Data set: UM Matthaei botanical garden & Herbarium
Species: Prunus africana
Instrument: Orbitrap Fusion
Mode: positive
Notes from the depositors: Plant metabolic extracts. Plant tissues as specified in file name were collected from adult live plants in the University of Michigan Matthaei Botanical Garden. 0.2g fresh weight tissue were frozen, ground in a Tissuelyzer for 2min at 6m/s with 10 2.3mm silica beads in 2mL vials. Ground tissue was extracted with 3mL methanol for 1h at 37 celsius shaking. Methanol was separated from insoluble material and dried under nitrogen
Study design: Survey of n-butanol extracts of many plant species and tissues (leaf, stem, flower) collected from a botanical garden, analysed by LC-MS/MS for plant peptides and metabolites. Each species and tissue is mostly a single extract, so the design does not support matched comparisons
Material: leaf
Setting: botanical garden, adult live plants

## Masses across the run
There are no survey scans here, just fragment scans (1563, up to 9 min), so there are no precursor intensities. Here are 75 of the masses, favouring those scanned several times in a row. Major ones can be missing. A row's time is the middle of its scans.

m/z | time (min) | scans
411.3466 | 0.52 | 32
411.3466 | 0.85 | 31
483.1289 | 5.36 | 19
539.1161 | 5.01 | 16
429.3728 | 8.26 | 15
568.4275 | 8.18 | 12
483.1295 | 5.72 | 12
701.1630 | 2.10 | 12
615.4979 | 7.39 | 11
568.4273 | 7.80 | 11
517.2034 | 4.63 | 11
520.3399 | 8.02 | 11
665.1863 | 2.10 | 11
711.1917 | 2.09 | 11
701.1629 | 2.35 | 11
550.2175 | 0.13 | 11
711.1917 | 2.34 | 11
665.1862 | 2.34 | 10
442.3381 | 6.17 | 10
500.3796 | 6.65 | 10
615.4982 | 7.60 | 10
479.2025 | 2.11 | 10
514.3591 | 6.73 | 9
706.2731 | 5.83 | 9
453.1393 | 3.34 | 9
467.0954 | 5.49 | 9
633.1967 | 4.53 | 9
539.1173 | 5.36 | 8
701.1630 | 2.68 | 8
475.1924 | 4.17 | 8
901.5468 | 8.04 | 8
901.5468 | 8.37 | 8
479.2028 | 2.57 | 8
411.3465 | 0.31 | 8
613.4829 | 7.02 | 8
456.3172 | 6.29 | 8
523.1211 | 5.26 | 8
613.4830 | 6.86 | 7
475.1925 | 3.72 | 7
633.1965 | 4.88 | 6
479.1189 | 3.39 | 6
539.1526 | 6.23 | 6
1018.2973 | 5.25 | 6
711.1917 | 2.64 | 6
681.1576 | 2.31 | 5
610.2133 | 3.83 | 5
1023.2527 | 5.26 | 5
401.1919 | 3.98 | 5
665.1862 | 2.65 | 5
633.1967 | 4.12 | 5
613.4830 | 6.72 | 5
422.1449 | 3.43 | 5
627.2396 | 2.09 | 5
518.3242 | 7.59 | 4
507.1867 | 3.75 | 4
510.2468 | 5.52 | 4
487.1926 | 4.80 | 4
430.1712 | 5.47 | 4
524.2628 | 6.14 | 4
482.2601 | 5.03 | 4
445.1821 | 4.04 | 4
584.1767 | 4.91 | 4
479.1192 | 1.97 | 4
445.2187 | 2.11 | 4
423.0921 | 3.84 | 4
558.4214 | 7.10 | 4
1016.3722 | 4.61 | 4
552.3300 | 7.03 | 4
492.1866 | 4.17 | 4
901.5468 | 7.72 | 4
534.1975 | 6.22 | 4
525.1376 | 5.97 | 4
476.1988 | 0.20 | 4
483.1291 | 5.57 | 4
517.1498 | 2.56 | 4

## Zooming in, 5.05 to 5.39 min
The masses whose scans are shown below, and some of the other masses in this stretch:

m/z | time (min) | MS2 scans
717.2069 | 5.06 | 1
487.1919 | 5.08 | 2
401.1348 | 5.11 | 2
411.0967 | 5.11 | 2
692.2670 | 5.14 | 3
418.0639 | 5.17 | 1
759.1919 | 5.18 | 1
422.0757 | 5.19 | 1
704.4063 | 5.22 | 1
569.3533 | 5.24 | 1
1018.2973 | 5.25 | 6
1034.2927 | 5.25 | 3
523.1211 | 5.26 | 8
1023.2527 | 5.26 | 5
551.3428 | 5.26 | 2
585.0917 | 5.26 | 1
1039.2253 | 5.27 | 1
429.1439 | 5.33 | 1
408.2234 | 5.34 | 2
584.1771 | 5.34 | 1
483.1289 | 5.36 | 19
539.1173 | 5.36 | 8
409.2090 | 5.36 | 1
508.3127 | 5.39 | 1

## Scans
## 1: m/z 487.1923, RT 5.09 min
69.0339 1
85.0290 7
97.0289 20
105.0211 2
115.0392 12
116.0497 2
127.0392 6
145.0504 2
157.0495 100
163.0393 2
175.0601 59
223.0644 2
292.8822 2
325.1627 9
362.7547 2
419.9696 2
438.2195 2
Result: Likely formula C21H27NO11 ([M+NH4]+, ion C21H31N2O11+). (p = 0.88). Class: Organooxygen compounds.
Fragment ions: 85.0290 C4H5O2+; 97.0289 C5H5O2+; 115.0392 C5H7O3+; 127.0392 C6H7O3+; 157.0495 C7H9O4+; 175.0601 C7H11O5+

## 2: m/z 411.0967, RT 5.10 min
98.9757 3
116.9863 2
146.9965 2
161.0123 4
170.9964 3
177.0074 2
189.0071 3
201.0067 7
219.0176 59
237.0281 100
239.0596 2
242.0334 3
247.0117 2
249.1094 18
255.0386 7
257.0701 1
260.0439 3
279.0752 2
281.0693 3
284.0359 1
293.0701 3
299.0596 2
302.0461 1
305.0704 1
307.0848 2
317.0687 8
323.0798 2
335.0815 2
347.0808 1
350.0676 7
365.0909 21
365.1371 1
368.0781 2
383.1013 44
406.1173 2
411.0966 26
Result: Reads as metal adduct ion. (p = 0.60)

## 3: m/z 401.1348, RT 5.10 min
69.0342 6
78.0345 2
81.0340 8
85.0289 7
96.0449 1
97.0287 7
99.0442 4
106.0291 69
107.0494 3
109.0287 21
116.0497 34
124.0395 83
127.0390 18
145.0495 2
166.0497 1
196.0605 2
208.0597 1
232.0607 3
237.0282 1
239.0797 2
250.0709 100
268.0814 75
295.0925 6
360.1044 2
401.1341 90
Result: Likely formula C20H20N2O7 ([M+H]+, ion C20H21N2O7+). (p = 0.94).
Structure candidates for C20H20N2O7 [M+H]+, most likely first: N#CC(OC1OC(COC(=O)c2cccnc2)C(O)C(O)C1O)c1ccccc1 (in silico) 0.20; other 0.80
Fragment ions: 69.0342 C4H5O+; 81.0340 C5H5O+; 85.0289 C4H5O2+; 97.0287 C5H5O2+; 99.0442 C5H7O2+; 106.0291 C6H4NO+; 109.0287 C6H5O2+; 116.0497 C8H6N+; 124.0395 C6H6NO2+; 127.0390 C6H7O3+; 250.0709 C12H12NO5+; 268.0814 C12H14NO6+; 295.0925 C13H15N2O6+; 401.1341 precursor

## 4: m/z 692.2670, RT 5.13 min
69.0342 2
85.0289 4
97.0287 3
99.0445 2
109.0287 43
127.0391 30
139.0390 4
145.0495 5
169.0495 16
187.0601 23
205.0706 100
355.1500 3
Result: Small ions: 145.0495 C6H9O4+, 127.0391 C6H7O3+, 109.0287 C6H5O2+. Ranked ion formulas (unconfirmed): C32H42N3O14+ 0.14.

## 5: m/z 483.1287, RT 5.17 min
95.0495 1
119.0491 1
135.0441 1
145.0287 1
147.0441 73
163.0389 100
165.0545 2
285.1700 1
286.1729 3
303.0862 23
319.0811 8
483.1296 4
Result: The ion is C25H23O10+. (p = 1.00).
Fragment ions: 147.0441 C9H7O2+; 163.0389 C9H7O3+; 303.0862 C16H15O6+; 319.0811 C16H15O7+; 483.1296 precursor

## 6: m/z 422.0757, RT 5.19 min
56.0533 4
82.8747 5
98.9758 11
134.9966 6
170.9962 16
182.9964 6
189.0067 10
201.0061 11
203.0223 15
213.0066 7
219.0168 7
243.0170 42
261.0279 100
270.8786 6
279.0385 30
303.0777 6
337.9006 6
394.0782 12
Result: Ranked ion formulas (unconfirmed): C15H20NO11S+ 0.13.

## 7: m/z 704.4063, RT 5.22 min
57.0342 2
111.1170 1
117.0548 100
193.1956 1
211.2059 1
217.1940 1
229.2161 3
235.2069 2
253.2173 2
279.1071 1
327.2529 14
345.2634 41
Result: Small ions: 117.0548 C5H9O3+. Ranked ion formulas (unconfirmed): C44H54N3O5+ 0.23.

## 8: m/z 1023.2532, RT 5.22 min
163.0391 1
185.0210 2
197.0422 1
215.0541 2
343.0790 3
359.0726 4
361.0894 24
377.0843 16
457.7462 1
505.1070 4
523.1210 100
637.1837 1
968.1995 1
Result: The ion is C50H48NaO22+. Much of the strong signal is not assigned to this ion.

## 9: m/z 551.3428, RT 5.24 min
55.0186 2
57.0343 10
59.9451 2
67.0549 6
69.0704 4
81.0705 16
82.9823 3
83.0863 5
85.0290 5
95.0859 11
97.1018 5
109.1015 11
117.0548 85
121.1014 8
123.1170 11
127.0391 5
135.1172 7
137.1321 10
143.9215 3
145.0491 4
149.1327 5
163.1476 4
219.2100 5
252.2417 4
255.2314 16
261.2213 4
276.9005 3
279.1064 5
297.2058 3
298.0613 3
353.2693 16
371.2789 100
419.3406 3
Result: Mass differences fit C6H12O6 to 371.2789. Ranked ion formulas (unconfirmed): C27H51O11+ 0.65. The first would be C27H50O11 as [M+H]+. Under C27H51O11+: fragment formulas: 371.2789 C21H39O5+, 353.2693 C21H37O4+, 261.2213 C18H29O+, 163.1476 C12H19+, 149.1327 C11H17+, 145.0491 C6H9O4+, 137.1321 C10H17+, 135.1172 C10H15+, 127.0391 C6H7O3+, 123.1170 C9H15+, 121.1014 C9H13+, 117.0548 C5H9O3+, 109.1015 C8H13+, 97.1018 C7H13+, 95.0859 C7H11+, 85.0290 C4H5O2+, 83.0863 C6H11+, 81.0705 C6H9+, 69.0704 C5H9+, 67.0549 C5H7+, 57.0343 C3H5O+.

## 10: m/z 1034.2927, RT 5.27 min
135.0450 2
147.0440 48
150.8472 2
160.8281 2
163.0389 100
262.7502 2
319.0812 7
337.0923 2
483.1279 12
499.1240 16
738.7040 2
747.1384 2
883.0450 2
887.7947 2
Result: Ion formula probably C50H52NO23+. This ion alone may not settle the call. (p = 0.76).
Fragment ions: 147.0440 C9H7O2+; 163.0389 C9H7O3+; 319.0812 C16H15O7+; 499.1240 C25H23O11+

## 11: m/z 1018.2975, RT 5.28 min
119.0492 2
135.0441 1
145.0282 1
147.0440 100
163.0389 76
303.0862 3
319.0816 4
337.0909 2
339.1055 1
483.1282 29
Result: [2M+NH4]+ of C25H24O11; a weak lead is O=C(C=Cc1ccc(O)cc1)OC1CC(O)(C(=O)O)CC(OC(=O)C=Cc2ccc(O)c(O)c2)C1O or something close to it. (p = 0.52). Class: Organooxygen compounds. This ion alone may not settle the call.
Fragment ions: 147.0440 C9H7O2+; 163.0389 C9H7O3+; 483.1282 C25H23O10+

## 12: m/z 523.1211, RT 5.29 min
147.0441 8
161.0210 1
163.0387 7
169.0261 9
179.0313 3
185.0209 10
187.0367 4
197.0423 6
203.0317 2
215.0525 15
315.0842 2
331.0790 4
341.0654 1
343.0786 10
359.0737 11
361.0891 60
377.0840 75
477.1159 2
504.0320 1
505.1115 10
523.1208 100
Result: [M+Na]+ of C25H24O11; a weak lead is O=C(C=Cc1ccc(O)cc1)OC1CC(O)(C(=O)O)CC(OC(=O)C=Cc2ccc(O)c(O)c2)C1O or something close to it. (p = 0.52). Class: Organooxygen compounds.
Fragment ions: 147.0441 C9H7O2+; 163.0387 C9H7O3+; 169.0261 C9H6NaO2+; 179.0313 C7H8NaO4+; 185.0209 C9H6NaO3+; 187.0367 C9H8NaO3+; 197.0423 C7H10NaO5+; 215.0525 C7H12NaO6+; 331.0790 C15H16NaO7+; 343.0786 C16H16NaO7+; 359.0737 C16H16NaO8+; 361.0891 C16H18NaO8+; 377.0840 C16H18NaO9+; 505.1115 C25H22NaO10+; 523.1208 precursor

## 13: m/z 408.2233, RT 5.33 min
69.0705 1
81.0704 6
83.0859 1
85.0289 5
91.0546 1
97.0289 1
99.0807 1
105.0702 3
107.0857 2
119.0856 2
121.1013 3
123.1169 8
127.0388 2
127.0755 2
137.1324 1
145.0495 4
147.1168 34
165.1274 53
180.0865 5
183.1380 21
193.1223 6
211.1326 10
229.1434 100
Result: Likely formula C18H30O9 ([M+NH4]+, ion C18H34NO9+). (p = 0.99).
Fragment ions: 81.0704 C6H9+; 85.0289 C4H5O2+; 123.1169 C9H15+; 145.0495 C6H9O4+; 147.1168 C11H15+; 165.1274 C11H17O+; 180.0865 C6H14NO5+; 183.1380 C11H19O2+; 193.1223 C12H17O2+; 211.1326 C12H19O3+; 229.1434 C12H21O4+

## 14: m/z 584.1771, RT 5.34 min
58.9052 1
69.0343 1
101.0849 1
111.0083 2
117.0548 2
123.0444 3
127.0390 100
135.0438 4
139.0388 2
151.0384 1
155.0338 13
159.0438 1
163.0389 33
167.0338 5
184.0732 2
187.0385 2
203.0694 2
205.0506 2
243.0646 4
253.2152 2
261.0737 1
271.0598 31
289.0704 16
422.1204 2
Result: Ion formula probably C29H30NO12+. This ion alone may not settle the call. (p = 0.53).
Fragment ions: 127.0390 C6H7O3+; 135.0438 C8H7O2+; 155.0338 C7H7O4+; 163.0389 C9H7O3+; 167.0338 C8H7O4+; 271.0598 C15H11O5+; 289.0704 C15H13O6+

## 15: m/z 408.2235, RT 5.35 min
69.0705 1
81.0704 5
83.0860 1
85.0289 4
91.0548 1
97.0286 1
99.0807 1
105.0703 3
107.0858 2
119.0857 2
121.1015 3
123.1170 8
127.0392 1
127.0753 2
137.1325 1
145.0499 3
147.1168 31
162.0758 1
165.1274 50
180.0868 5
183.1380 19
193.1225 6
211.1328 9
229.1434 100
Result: Likely formula C18H30O9 ([M+NH4]+, ion C18H34NO9+). (p = 0.99).
Fragment ions: 81.0704 C6H9+; 85.0289 C4H5O2+; 123.1170 C9H15+; 147.1168 C11H15+; 165.1274 C11H17O+; 180.0868 C6H14NO5+; 183.1380 C11H19O2+; 193.1225 C12H17O2+; 211.1328 C12H19O3+; 229.1434 C12H21O4+

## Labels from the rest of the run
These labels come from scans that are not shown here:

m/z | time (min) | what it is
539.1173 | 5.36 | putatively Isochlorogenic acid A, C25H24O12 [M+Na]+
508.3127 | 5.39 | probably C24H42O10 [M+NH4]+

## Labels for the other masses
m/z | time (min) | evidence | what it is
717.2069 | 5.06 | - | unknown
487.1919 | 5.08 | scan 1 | probably C21H27NO11 [M+NH4]+
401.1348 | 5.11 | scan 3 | probably C20H20N2O7 [M+H]+
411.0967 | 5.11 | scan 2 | probably a metal adduct ion
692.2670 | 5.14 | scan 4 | unknown
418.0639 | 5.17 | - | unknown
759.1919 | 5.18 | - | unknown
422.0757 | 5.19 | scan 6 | unknown
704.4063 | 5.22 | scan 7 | unknown
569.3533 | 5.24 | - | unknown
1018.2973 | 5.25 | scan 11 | tentatively O=C(C=Cc1ccc(O)cc1)OC1CC(O)(C(=O)O)CC(OC(=O)C=Cc2ccc(O)c(O)c2)C1O or an isomer, C25H24O11 [2M+NH4]+
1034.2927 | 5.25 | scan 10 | tentatively C50H52NO23+
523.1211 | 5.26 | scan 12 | tentatively O=C(C=Cc1ccc(O)cc1)OC1CC(O)(C(=O)O)CC(OC(=O)C=Cc2ccc(O)c(O)c2)C1O or an isomer, C25H24O11 [M+Na]+
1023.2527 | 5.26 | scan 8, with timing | probably [2M+Na]+ of the molecule that gives 523.1211 (C25H24O11)
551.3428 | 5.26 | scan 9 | unknown
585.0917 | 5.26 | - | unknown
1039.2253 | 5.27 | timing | probably [2M+K]+ of the molecule that gives 1018.2973 (C25H24O11)
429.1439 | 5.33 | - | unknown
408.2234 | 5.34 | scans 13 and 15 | probably C18H30O9 [M+NH4]+
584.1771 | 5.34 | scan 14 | tentatively C29H30NO12+
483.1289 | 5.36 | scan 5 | C25H23O10+
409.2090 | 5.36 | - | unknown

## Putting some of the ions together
- At 5.25 min, 2 masses probably come from one molecule, tentatively O=C(C=Cc1ccc(O)cc1)OC1CC(O)(C(=O)O)CC(OC(=O)C=Cc2ccc(O)c(O)c2)C1O or an isomer (C25H24O11): 1018.2973 [2M+NH4]+ and 1039.2253 [2M+K]+.
- At 5.26 min, 2 masses probably come from one molecule, tentatively O=C(C=Cc1ccc(O)cc1)OC1CC(O)(C(=O)O)CC(OC(=O)C=Cc2ccc(O)c(O)c2)C1O or an isomer (C25H24O11): 523.1211 [M+Na]+ and 1023.2527 [2M+Na]+.